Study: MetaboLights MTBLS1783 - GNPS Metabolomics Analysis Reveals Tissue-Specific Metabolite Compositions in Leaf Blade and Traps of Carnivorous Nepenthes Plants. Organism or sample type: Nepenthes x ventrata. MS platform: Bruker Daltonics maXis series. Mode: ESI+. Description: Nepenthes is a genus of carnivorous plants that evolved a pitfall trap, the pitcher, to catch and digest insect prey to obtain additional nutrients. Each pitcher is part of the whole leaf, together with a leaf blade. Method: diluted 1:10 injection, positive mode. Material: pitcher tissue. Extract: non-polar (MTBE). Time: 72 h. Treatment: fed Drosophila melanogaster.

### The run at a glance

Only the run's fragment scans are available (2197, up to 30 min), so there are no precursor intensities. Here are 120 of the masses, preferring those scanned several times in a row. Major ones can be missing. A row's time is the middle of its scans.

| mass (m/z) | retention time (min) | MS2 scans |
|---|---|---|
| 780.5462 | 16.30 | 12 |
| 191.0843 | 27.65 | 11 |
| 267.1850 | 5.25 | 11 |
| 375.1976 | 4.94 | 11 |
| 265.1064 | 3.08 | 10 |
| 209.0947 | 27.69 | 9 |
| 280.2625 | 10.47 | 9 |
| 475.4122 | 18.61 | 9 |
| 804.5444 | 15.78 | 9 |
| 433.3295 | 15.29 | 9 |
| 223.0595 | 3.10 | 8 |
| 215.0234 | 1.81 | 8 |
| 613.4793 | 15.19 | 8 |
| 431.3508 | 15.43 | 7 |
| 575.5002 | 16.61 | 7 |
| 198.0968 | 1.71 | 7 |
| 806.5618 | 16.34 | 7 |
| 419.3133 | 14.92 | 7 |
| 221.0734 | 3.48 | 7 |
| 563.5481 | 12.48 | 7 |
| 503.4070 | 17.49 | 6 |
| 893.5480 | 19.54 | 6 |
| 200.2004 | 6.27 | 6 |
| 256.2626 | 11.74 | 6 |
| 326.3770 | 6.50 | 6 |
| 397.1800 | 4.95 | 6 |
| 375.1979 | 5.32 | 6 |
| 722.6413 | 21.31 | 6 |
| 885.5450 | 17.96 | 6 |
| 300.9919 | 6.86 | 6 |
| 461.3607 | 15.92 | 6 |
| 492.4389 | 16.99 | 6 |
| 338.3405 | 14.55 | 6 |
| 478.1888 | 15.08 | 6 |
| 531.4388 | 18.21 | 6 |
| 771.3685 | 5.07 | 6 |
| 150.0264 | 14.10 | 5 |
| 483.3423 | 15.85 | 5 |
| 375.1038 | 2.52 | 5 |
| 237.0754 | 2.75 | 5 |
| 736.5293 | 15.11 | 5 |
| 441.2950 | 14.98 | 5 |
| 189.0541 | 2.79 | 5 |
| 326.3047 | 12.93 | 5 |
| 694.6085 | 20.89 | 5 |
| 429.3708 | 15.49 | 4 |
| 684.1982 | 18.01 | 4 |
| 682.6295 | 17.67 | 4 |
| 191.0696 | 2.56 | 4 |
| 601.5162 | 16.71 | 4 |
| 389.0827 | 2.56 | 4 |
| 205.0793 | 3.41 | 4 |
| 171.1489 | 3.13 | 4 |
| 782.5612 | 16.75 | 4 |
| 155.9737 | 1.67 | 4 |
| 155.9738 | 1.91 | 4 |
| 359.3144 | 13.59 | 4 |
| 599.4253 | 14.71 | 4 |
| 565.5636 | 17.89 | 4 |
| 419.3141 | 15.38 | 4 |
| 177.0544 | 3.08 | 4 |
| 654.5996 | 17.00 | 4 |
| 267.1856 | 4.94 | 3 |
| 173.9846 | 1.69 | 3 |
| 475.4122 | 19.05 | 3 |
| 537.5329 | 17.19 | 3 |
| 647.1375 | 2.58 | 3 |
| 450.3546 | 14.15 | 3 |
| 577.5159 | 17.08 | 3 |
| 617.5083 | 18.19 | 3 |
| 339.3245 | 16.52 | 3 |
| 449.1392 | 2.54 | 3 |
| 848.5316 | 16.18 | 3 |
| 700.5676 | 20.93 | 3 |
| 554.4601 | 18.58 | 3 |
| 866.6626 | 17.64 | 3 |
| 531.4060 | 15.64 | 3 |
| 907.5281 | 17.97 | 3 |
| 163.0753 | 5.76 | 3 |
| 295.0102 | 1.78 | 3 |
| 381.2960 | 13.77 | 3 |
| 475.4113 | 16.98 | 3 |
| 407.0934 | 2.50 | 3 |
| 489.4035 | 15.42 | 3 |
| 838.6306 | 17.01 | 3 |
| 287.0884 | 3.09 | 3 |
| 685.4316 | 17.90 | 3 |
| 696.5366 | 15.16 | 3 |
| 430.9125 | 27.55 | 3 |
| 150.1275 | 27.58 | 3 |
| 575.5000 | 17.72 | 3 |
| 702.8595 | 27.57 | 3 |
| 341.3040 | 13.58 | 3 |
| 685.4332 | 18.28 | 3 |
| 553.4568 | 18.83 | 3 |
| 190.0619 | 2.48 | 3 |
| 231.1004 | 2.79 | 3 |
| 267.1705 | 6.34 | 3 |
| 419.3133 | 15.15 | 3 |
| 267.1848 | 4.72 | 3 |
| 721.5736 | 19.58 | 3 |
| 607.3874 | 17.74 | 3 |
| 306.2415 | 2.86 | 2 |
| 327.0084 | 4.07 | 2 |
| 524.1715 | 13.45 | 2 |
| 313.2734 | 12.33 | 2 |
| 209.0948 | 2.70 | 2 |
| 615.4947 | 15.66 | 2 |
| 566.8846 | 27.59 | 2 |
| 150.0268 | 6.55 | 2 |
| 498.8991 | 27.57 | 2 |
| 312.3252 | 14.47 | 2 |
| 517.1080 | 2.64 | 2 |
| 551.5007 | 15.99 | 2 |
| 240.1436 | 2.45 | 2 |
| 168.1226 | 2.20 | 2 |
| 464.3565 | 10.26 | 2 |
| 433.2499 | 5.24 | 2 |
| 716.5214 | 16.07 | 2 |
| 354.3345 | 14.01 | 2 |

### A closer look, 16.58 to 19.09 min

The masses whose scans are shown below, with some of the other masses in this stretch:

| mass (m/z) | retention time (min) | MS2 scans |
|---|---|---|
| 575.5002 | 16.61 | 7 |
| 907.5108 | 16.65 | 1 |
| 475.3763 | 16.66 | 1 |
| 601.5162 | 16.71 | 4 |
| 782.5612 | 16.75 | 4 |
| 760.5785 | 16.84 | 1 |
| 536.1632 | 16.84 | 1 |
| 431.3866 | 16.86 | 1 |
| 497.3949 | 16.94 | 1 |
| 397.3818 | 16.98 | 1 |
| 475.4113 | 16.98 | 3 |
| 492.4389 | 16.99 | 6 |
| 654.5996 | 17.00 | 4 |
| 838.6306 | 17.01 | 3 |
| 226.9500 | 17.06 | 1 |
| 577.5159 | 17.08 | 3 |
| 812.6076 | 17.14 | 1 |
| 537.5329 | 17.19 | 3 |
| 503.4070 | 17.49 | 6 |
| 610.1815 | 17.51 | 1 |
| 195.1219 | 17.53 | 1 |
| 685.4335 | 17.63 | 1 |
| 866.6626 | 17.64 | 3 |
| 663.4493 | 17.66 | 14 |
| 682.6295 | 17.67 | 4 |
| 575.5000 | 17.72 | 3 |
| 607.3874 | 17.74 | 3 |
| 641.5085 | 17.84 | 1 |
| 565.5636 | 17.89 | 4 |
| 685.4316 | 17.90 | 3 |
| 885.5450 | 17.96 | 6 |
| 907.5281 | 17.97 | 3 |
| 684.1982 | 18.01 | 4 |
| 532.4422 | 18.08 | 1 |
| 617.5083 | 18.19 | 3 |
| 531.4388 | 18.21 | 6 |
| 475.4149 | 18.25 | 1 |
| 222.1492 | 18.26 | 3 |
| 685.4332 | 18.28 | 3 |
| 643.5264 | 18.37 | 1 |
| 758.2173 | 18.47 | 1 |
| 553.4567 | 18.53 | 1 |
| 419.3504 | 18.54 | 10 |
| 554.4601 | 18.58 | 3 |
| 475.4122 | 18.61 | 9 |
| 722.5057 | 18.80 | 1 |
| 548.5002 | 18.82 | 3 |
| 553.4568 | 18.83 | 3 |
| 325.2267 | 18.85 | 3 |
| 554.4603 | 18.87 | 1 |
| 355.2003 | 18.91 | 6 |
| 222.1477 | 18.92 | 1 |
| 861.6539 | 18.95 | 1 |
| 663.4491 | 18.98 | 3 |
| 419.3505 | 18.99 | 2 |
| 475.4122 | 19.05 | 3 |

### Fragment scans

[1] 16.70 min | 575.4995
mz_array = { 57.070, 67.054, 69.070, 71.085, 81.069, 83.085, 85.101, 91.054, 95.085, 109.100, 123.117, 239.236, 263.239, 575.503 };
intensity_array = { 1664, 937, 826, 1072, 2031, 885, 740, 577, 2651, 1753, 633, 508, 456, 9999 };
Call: Ion C37H67O4+, likely [M+H-H2O]+ of C37H68O5; structure open. Confidence 0.93. Likely class: Glycerolipids.
Peaks:
57.070 C4H9+
67.054 C5H7+
69.070 C5H9+
71.085 C5H11+
81.069 C6H9+
83.085 C6H11+
85.101 C6H13+
91.054 C7H7+
95.085 C7H11+
109.100 C8H13+
123.117 C9H15+
239.236 C16H31O+
575.503 C37H67O4+ (precursor)

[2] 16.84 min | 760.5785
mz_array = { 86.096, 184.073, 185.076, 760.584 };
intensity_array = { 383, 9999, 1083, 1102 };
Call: Level 3: PC 34:1 | C42H82NO8P | [M+H]+.
Peaks:
184.073 C5H15NO4P+
760.584 C42H83NO8P+ (precursor)

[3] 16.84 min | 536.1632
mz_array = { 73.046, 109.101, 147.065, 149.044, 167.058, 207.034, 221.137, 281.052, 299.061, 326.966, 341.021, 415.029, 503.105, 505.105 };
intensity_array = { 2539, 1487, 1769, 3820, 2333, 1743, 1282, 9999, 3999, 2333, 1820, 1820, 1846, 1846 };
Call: Low-mass fragments fit 109.101 C8H13+. No formula scored well. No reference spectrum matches.

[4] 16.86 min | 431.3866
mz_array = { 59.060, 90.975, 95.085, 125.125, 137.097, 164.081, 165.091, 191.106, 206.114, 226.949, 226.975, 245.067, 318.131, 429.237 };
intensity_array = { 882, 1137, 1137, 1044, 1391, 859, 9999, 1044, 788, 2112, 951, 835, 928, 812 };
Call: The ion is C29H51O2+. Confidence 0.99.
Peaks:
95.085 C7H11+
137.097 C9H13O+
165.091 C10H13O2+
191.106 C12H15O2+

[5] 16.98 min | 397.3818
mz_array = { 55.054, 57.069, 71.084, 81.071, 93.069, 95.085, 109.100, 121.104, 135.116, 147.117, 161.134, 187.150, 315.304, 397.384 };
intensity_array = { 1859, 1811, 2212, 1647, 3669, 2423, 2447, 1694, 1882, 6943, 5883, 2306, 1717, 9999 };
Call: The ion is C29H49+. Confidence 0.96.
Peaks:
55.054 C4H7+
57.069 C4H9+
71.084 C5H11+
81.071 C6H9+
93.069 C7H9+
95.085 C7H11+
109.100 C8H13+
135.116 C10H15+
147.117 C11H15+
315.304 C23H39+ loss of C6H10
397.384 C29H49+ (precursor)

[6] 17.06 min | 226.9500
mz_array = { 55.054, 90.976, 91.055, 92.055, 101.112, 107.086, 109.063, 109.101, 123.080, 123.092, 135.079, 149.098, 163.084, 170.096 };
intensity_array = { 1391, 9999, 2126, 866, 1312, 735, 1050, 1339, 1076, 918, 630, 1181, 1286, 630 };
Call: No formula scored well. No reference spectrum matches.

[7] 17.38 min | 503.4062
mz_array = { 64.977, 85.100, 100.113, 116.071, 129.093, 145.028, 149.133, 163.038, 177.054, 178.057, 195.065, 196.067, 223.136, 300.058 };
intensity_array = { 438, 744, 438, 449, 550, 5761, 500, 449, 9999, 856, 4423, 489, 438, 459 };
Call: The ion is C32H55O4+. Confidence 0.96. Likely class: Cinnamic acids and derivatives.
Peaks:
85.100 C6H13+
145.028 C9H5O2+
149.133 C11H17+
163.038 C9H7O3+
177.054 C10H9O3+
195.065 C10H11O4+

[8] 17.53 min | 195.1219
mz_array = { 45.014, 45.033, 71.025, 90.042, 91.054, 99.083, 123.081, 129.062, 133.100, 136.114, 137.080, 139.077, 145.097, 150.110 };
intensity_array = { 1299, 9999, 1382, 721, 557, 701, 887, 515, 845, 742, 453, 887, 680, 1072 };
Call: Best ion formula, uncertain: C8H19O5+. Confidence 0.76.
Peaks:
45.033 C2H5O+
91.054 C7H7+
123.081 C8H11O+
137.080 C5H13O4+ loss of C3H6O

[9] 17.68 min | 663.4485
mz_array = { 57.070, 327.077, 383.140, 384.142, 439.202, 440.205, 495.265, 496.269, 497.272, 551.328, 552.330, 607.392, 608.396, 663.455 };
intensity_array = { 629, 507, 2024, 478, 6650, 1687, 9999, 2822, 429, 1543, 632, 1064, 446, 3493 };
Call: [M+H]+ of Tris(2,4-di-tert-butylphenyl)phosphate (C42H63O4P); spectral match. CC(C)(C)c1ccc(OP(=O)(Oc2ccc(C(C)(C)C)cc2C(C)(C)C)Oc2ccc(C(C)(C)C)cc2C(C)(C)C)c(C(C)(C)C)c1. Class: Organic acids and derivatives > Organic phosphoric acids and derivatives.
Peaks:
327.077 C18H16O4P+
383.140 C22H24O4P+
439.202 C26H32O4P+
495.265 C30H40O4P+
551.328 C34H48O4P+
607.392 C38H56O4P+ loss of C4H8
663.455 C42H64O4P+ (precursor)

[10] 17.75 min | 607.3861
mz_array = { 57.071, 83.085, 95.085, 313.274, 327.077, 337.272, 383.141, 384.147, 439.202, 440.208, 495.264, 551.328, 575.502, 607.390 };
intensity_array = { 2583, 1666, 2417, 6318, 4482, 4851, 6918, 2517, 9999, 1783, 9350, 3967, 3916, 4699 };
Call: Ion C38H56O4P+, likely [M+H]+ of C38H55O4P; structure open. Confidence 0.92. Likely class: Organic phosphoric acids and derivatives.
Peaks:
83.085 C6H11+
95.085 C7H11+
327.077 C18H16O4P+
383.141 C22H24O4P+
384.147 C22H25O4P+•
439.202 C26H32O4P+
495.264 C30H40O4P+
551.328 C34H48O4P+ loss of C4H8
607.390 C38H56O4P+ (precursor)
Ranked candidates for C38H55O4P [M+H]+:
CC(C)(C)c1ccc(OP(=O)(Oc2ccc(C(C)(C)C)cc2C(C)(C)C)Oc2ccc(C(C)(C)C)cc2C(C)(C)C)cc1 (in silico): 12%
(2-tert-butylphenyl) bis(2,4-ditert-butylphenyl) phosphate, CC(C)(C)c1ccc(OP(=O)(Oc2ccccc2C(C)(C)C)Oc2ccc(C(C)(C)C)cc2C(C)(C)C)c(C(C)(C)C)c1: 3%
something else: 85%

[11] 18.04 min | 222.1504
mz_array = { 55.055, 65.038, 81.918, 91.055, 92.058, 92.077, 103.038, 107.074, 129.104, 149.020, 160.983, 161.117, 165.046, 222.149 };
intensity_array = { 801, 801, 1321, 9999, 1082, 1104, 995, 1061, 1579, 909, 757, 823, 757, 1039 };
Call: No formula scored well. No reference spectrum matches.

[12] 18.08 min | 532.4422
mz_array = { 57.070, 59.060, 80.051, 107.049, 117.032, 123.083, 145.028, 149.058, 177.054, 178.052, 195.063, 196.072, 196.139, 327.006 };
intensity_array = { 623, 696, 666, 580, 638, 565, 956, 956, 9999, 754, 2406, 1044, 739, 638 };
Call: The ion is C34H59O4+. Confidence 0.95. Likely class: Cinnamic acids and derivatives. What was isolated is the M+1 isotope of that ion.

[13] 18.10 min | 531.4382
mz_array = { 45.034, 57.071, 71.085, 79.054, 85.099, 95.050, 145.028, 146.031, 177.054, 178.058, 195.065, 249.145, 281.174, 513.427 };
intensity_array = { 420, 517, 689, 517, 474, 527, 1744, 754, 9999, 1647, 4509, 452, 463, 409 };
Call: The ion is C34H59O4+. Confidence 0.99. Likely class: Cinnamic acids and derivatives.
Peaks:
45.034 C2H5O+
71.085 C5H11+
79.054 C6H7+
95.050 C6H7O+
145.028 C9H5O2+
177.054 C10H9O3+
195.065 C10H11O4+
281.174 C16H25O4+
513.427 C34H57O3+ loss of H2O

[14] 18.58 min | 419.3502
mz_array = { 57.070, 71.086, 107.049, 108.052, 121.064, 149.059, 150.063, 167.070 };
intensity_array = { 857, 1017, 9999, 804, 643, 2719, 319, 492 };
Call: The ion is C27H47O3+. Confidence 1.00. Likely class: Fatty Acyls.
Peaks:
57.070 C4H9+
71.086 C5H11+
107.049 C7H7O+
121.064 C8H9O+
149.059 C9H9O2+
167.070 C9H11O3+

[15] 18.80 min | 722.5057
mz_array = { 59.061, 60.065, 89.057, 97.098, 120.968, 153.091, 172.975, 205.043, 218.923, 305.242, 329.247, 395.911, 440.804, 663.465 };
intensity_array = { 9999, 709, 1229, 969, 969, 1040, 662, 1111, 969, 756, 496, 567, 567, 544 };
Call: Low-mass fragments fit 153.091 C9H13O2+, 59.061 C2H7N2+. No formula scored well. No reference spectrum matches.

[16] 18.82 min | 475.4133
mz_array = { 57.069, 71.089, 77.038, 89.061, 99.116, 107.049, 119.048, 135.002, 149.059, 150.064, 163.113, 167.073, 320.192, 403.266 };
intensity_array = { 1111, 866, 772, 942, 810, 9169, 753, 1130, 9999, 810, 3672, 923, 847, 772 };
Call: [M+H]+ of C31H54O3; a weak lead is octadecyl 3-(3-tert-butyl-4-hydroxyphenyl)propanoate, CCCCCCCCCCCCCCCCCCOC(=O)CCc1ccc(O)c(C(C)(C)C)c1 or something close to it. Confidence 0.66. Likely class: Fatty Acyls. A better scan would help confirm this.
Peaks:
57.069 C4H9+
77.038 C6H5+
99.116 C7H15+
107.049 C7H7O+
149.059 C9H9O2+

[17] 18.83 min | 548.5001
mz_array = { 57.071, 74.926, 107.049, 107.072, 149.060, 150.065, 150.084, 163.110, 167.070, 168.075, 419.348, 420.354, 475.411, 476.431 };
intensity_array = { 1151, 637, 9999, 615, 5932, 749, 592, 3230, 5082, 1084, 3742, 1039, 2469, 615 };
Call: Likely Irganox 1076, CCCCCCCCCCCCCCCCCCOC(=O)CCc1cc(C(C)(C)C)c(O)c(C(C)(C)C)c1 or a close isomer (C35H62O3, [M+NH4]+). Confidence 0.70. Likely class: Fatty Acyls.
Peaks:
57.071 C4H9+
107.049 C7H7O+
149.060 C9H9O2+
167.070 C9H11O3+
475.411 C31H55O3+ loss of C4H11N

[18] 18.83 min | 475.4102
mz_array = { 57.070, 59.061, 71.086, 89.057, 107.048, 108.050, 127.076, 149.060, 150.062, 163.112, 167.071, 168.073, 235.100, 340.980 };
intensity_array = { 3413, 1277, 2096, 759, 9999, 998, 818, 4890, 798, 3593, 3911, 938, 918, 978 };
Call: Best ion formula, uncertain: C31H55O3+. A better scan would help confirm this. Confidence 0.82.
Peaks:
57.070 C4H9+
71.086 C5H11+
107.048 C7H7O+
149.060 C9H9O2+
Ranked candidates for C31H54O3 [M+H]+:
octadecyl 3-(3-tert-butyl-4-hydroxyphenyl)propanoate, CCCCCCCCCCCCCCCCCCOC(=O)CCc1ccc(O)c(C(C)(C)C)c1: 12%
tetradecyl 3-(3,5-ditert-butyl-4-hydroxyphenyl)propanoate, CCCCCCCCCCCCCCOC(=O)CCc1cc(C(C)(C)C)c(O)c(C(C)(C)C)c1: 5%
octadecan-2-yl 3-(3-tert-butyl-4-hydroxyphenyl)propanoate, CCCCCCCCCCCCCCCCC(C)OC(=O)CCc1ccc(O)c(C(C)(C)C)c1: 3%
something else: 80%

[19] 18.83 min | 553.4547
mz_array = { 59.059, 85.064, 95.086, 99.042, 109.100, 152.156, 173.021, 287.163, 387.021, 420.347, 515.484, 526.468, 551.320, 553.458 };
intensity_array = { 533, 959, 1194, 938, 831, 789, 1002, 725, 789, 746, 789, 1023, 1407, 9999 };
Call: The ion is C35H62NaO3+. This ion alone may not settle the call.

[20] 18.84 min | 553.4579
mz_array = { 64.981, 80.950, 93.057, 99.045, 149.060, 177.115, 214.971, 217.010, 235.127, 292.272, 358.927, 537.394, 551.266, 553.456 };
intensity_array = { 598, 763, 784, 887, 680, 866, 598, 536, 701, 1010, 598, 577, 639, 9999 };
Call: The ion is C35H62NaO3+. This ion alone may not settle the call.

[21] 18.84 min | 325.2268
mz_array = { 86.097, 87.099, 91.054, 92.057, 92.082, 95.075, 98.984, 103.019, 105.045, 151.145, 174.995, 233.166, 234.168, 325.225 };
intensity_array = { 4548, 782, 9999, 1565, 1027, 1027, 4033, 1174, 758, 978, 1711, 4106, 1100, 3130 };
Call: The ion is C21H29N2O+. A better scan would help confirm this.

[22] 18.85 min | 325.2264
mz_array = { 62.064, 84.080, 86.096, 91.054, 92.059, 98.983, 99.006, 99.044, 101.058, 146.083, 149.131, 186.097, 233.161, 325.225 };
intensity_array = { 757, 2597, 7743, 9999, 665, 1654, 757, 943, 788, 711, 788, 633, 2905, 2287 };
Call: Likely Denatonium, CC[N+](CC)(CC(=O)Nc1c(C)cccc1C)Cc1ccccc1 (C21H29N2O, [M]+). Confidence 0.87. Likely class: Carboxylic acids and derivatives.
Peaks:
84.080 C5H10N+
86.096 C5H12N+
91.054 C7H7+ benzyl/tropylium
325.225 C21H29N2O+ (precursor)
Ranked candidates for C21H29N2O [M]+:
Denatonium, CC[N+](CC)(CC(=O)Nc1c(C)cccc1C)Cc1ccccc1: 87%
something else: 13%

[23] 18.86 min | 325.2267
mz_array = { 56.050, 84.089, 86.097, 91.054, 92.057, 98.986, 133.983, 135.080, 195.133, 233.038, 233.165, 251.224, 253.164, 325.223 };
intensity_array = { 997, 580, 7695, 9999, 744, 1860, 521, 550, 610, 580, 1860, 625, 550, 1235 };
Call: Likely Denatonium, CC[N+](CC)(CC(=O)Nc1c(C)cccc1C)Cc1ccccc1 (C21H29N2O, [M]+). Confidence 0.87. Likely class: Carboxylic acids and derivatives.
Peaks:
56.050 C3H6N+
91.054 C7H7+ benzyl/tropylium
135.080 C9H11O+
233.165 C14H21N2O+ loss of C7H8
325.223 C21H29N2O+ (precursor)
Ranked candidates for C21H29N2O [M]+:
Denatonium, CC[N+](CC)(CC(=O)Nc1c(C)cccc1C)Cc1ccccc1: 87%
something else: 13%

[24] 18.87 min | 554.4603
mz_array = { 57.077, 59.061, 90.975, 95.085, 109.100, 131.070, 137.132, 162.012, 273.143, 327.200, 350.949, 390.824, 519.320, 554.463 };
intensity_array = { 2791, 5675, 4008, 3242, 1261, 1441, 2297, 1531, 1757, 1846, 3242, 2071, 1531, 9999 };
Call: Low-mass fragments fit 137.132 C10H17+, 109.100 C8H13+, 95.085 C7H11+, 59.061 C2H7N2+. No formula scored well. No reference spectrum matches.

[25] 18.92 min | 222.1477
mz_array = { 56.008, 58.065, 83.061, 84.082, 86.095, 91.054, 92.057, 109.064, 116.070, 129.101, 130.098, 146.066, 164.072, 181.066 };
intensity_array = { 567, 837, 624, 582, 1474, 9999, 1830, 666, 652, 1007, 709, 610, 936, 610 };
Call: The ion is C13H20NO2+. Confidence 0.95.
Peaks:
58.065 C3H8N+
86.095 C5H12N+
91.054 C7H7+
109.064 C7H9O+
116.070 C5H10NO2+

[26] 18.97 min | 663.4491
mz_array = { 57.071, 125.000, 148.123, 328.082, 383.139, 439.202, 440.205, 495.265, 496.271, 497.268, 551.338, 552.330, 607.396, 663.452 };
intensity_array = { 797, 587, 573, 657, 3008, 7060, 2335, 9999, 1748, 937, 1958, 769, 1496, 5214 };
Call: Ranked ion formulas (unconfirmed): C44H59N2O3+, score 0.09. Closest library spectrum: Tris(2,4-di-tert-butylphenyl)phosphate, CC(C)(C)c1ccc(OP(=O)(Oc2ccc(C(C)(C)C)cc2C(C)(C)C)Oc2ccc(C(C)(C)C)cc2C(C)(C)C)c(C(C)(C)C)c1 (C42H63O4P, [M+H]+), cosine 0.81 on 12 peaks; too weak to name it.

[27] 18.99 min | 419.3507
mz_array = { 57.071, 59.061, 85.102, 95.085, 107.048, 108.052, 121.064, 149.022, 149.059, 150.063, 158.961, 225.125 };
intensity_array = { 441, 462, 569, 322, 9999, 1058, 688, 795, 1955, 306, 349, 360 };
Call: Ion C27H47O3+, likely [M+H]+ of C27H46O3; structure open. Confidence 0.94. Likely class: Fatty Acyls.
Peaks:
85.102 C6H13+
107.048 C7H7O+
121.064 C8H9O+
149.059 C9H9O2+
Ranked candidates for C27H46O3 [M+H]+:
octadecyl 3-(4-hydroxyphenyl)propanoate, CCCCCCCCCCCCCCCCCCOC(=O)CCc1ccc(O)cc1: 29%
something else: 71%

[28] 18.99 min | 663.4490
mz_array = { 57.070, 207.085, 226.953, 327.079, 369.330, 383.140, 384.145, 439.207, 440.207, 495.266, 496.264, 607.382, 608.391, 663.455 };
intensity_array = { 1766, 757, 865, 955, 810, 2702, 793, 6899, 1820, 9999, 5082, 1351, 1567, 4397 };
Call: [M+H]+ of C42H63O4P; a weak lead is Tris(2,4-di-tert-butylphenyl)phosphate, CC(C)(C)c1ccc(OP(=O)(Oc2ccc(C(C)(C)C)cc2C(C)(C)C)Oc2ccc(C(C)(C)C)cc2C(C)(C)C)c(C(C)(C)C)c1 or something close to it. A better scan would help confirm this. Confidence 0.54.
Peaks:
57.070 C4H9+
383.140 C22H24O4P+
440.207 C26H33O4P+•
495.266 C30H40O4P+
663.455 C42H64O4P+ (precursor)
Ranked candidates for C42H63O4P [M+H]+:
Tris(2,4-di-tert-butylphenyl)phosphate, CC(C)(C)c1ccc(OP(=O)(Oc2ccc(C(C)(C)C)cc2C(C)(C)C)Oc2ccc(C(C)(C)C)cc2C(C)(C)C)c(C(C)(C)C)c1: 39%
tris(2,5-ditert-butylphenyl) phosphate, CC(C)(C)c1ccc(C(C)(C)C)c(OP(=O)(Oc2cc(C(C)(C)C)ccc2C(C)(C)C)Oc2cc(C(C)(C)C)ccc2C(C)(C)C)c1: 6%
tris(2,6-ditert-butylphenyl) phosphate, CC(C)(C)c1cccc(C(C)(C)C)c1OP(=O)(Oc1c(C(C)(C)C)cccc1C(C)(C)C)Oc1c(C(C)(C)C)cccc1C(C)(C)C: 6%
tris(2,3-ditert-butylphenyl) phosphate, CC(C)(C)c1cccc(OP(=O)(Oc2cccc(C(C)(C)C)c2C(C)(C)C)Oc2cccc(C(C)(C)C)c2C(C)(C)C)c1C(C)(C)C: 4%
something else: 45%

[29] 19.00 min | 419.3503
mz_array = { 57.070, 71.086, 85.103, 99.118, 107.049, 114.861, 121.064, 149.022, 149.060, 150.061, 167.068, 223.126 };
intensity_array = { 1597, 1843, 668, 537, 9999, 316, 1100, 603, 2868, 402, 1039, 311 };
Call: Ion C27H47O3+, likely [M+H]+ of C27H46O3; structure open. Confidence 0.96. Likely class: Fatty Acyls.
Peaks:
57.070 C4H9+
71.086 C5H11+
107.049 C7H7O+
121.064 C8H9O+
149.060 C9H9O2+
Ranked candidates for C27H46O3 [M+H]+:
octadecyl 3-(4-hydroxyphenyl)propanoate, CCCCCCCCCCCCCCCCCCOC(=O)CCc1ccc(O)cc1: 29%
something else: 71%

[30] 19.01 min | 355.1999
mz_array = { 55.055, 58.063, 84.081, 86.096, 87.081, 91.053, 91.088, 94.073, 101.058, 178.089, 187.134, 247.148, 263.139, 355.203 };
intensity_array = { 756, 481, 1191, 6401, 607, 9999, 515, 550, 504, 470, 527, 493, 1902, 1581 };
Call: Ranked ion formulas (unconfirmed): C21H27N2O3+, score 0.73. If right, neutral C21H26N2O3, [M+H]+. Assuming C21H27N2O3+: assigned ions: 263.139 C14H19N2O3+, 247.148 C19H19+, 91.053 C7H7+, 87.081 C5H11O+, 86.096 C5H12N+, 84.081 C5H10N+, 55.055 C4H7+. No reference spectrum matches.

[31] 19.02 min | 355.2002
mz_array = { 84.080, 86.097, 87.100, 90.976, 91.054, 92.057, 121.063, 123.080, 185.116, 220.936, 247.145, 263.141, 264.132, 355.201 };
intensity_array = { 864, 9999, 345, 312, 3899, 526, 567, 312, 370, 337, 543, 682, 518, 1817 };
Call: Low-mass fragments fit 91.054 C7H7+, 86.097 C5H12N+, 84.080 C5H10N+. Commonly read as 91.054 (benzyl or tropylium), 86.097 (leucine or isoleucine immonium), though other structures fit. No formula scored well. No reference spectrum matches.

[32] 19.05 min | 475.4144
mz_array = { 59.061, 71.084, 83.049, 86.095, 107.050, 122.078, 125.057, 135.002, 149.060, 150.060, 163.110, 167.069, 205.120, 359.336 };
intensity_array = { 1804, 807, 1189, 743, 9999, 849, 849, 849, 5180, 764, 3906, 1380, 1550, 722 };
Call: The ion is C31H55O3+. A better scan would help confirm this. Confidence 0.94.
Peaks:
71.084 C5H11+
83.049 C5H7O+
107.050 C7H7O+
149.060 C9H9O2+
167.069 C9H11O3+
Ranked candidates for C31H54O3 [M+H]+:
octadecyl 3-(3-tert-butyl-4-hydroxyphenyl)propanoate, CCCCCCCCCCCCCCCCCCOC(=O)CCc1ccc(O)c(C(C)(C)C)c1: 31%
tetradecyl 3-(3,5-ditert-butyl-4-hydroxyphenyl)propanoate, CCCCCCCCCCCCCCOC(=O)CCc1cc(C(C)(C)C)c(O)c(C(C)(C)C)c1: 3%
something else: 66%

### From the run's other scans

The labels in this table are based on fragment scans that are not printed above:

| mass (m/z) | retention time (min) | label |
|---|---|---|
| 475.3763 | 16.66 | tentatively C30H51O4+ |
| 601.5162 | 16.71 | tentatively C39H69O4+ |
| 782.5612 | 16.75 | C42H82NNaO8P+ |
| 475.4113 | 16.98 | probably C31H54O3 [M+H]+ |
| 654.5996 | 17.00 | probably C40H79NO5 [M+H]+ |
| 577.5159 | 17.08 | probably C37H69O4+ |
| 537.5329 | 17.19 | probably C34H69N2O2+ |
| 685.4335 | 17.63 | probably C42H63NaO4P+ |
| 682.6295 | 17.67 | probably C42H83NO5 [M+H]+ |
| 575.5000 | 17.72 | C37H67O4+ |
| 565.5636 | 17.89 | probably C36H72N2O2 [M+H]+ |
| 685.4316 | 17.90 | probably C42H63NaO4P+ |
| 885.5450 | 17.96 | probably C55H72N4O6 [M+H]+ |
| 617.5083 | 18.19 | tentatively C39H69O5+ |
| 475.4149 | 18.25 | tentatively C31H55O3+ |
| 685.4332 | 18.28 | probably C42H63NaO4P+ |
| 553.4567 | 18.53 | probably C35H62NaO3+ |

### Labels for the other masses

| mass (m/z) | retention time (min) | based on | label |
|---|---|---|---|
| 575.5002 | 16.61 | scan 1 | probably C37H68O5 [M+H-H2O]+ |
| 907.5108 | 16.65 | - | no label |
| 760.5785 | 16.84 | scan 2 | PC 34:1, C42H82NO8P [M+H]+ |
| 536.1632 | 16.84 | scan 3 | no label |
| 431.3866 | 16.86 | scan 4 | C29H51O2+ |
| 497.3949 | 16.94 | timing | probably [M+Na]+ of the molecule that gives 475.4113 (C31H54O3) |
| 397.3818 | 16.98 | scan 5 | C29H49+ |
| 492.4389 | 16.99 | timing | probably [M+NH4]+ of the molecule that gives 475.4113 (C31H54O3) |
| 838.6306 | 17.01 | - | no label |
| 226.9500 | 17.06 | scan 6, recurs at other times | no label (perhaps background, or a peak's tail) |
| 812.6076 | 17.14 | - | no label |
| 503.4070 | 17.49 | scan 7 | C32H55O4+ |
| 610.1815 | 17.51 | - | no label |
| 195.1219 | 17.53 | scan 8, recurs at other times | tentatively C8H19O5+ (perhaps background, or a peak's tail) |
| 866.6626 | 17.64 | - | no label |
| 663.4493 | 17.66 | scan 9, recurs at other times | putatively Tris(2,4-di-tert-butylphenyl)phosphate, C42H63O4P [M+H]+, usually a lab contaminant (perhaps background, or a peak's tail) |
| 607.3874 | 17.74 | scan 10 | probably C38H55O4P [M+H]+ |
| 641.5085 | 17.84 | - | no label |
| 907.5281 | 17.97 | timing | probably [M+Na]+ of the molecule that gives 885.5450 (C55H72N4O6) |
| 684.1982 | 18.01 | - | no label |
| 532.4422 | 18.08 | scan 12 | perhaps an isotope peak of C34H59O4+ |
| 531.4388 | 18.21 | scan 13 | C34H59O4+ |
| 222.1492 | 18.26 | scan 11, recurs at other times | no label (perhaps background, or a peak's tail) |
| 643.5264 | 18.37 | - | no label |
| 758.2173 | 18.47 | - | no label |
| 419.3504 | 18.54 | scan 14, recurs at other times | C27H47O3+ (perhaps background, or a peak's tail) |
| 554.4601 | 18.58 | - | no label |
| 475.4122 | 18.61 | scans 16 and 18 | tentatively octadecyl 3-(3-tert-butyl-4-hydroxyphenyl)propanoate or an isomer, C31H54O3 [M+H]+, usually a lab contaminant |
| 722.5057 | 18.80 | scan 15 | no label |
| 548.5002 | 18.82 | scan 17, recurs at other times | likely Irganox 1076 or an isomer, C35H62O3 [M+NH4]+, usually a lab contaminant (perhaps background, or a peak's tail) |
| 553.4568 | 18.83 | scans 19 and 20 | probably C35H62NaO3+ |
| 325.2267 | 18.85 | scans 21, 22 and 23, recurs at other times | likely Denatonium, C21H29N2O [M]+, usually a lab contaminant (perhaps background, or a peak's tail) |
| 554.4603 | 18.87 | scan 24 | no label |
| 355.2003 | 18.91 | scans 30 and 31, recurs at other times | no label (perhaps background, or a peak's tail) |
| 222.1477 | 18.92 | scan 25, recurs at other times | C13H20NO2+ (perhaps background, or a peak's tail) |
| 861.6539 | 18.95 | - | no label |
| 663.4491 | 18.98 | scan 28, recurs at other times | tentatively Tris(2,4-di-tert-butylphenyl)phosphate or an isomer, C42H63O4P [M+H]+, usually a lab contaminant (perhaps background, or a peak's tail) |
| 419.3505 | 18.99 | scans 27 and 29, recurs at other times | probably C27H46O3 [M+H]+ (perhaps background, or a peak's tail) |
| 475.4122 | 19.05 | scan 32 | probably C31H55O3+ |

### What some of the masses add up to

- At 16.98 min, 3 masses probably come from one molecule, C31H54O3: 475.4113 [M+H]+, 497.3949 [M+Na]+ and 492.4389 [M+NH4]+.
- At 17.96 min, 2 masses probably come from one molecule, C55H72N4O6: 885.5450 [M+H]+ and 907.5281 [M+Na]+.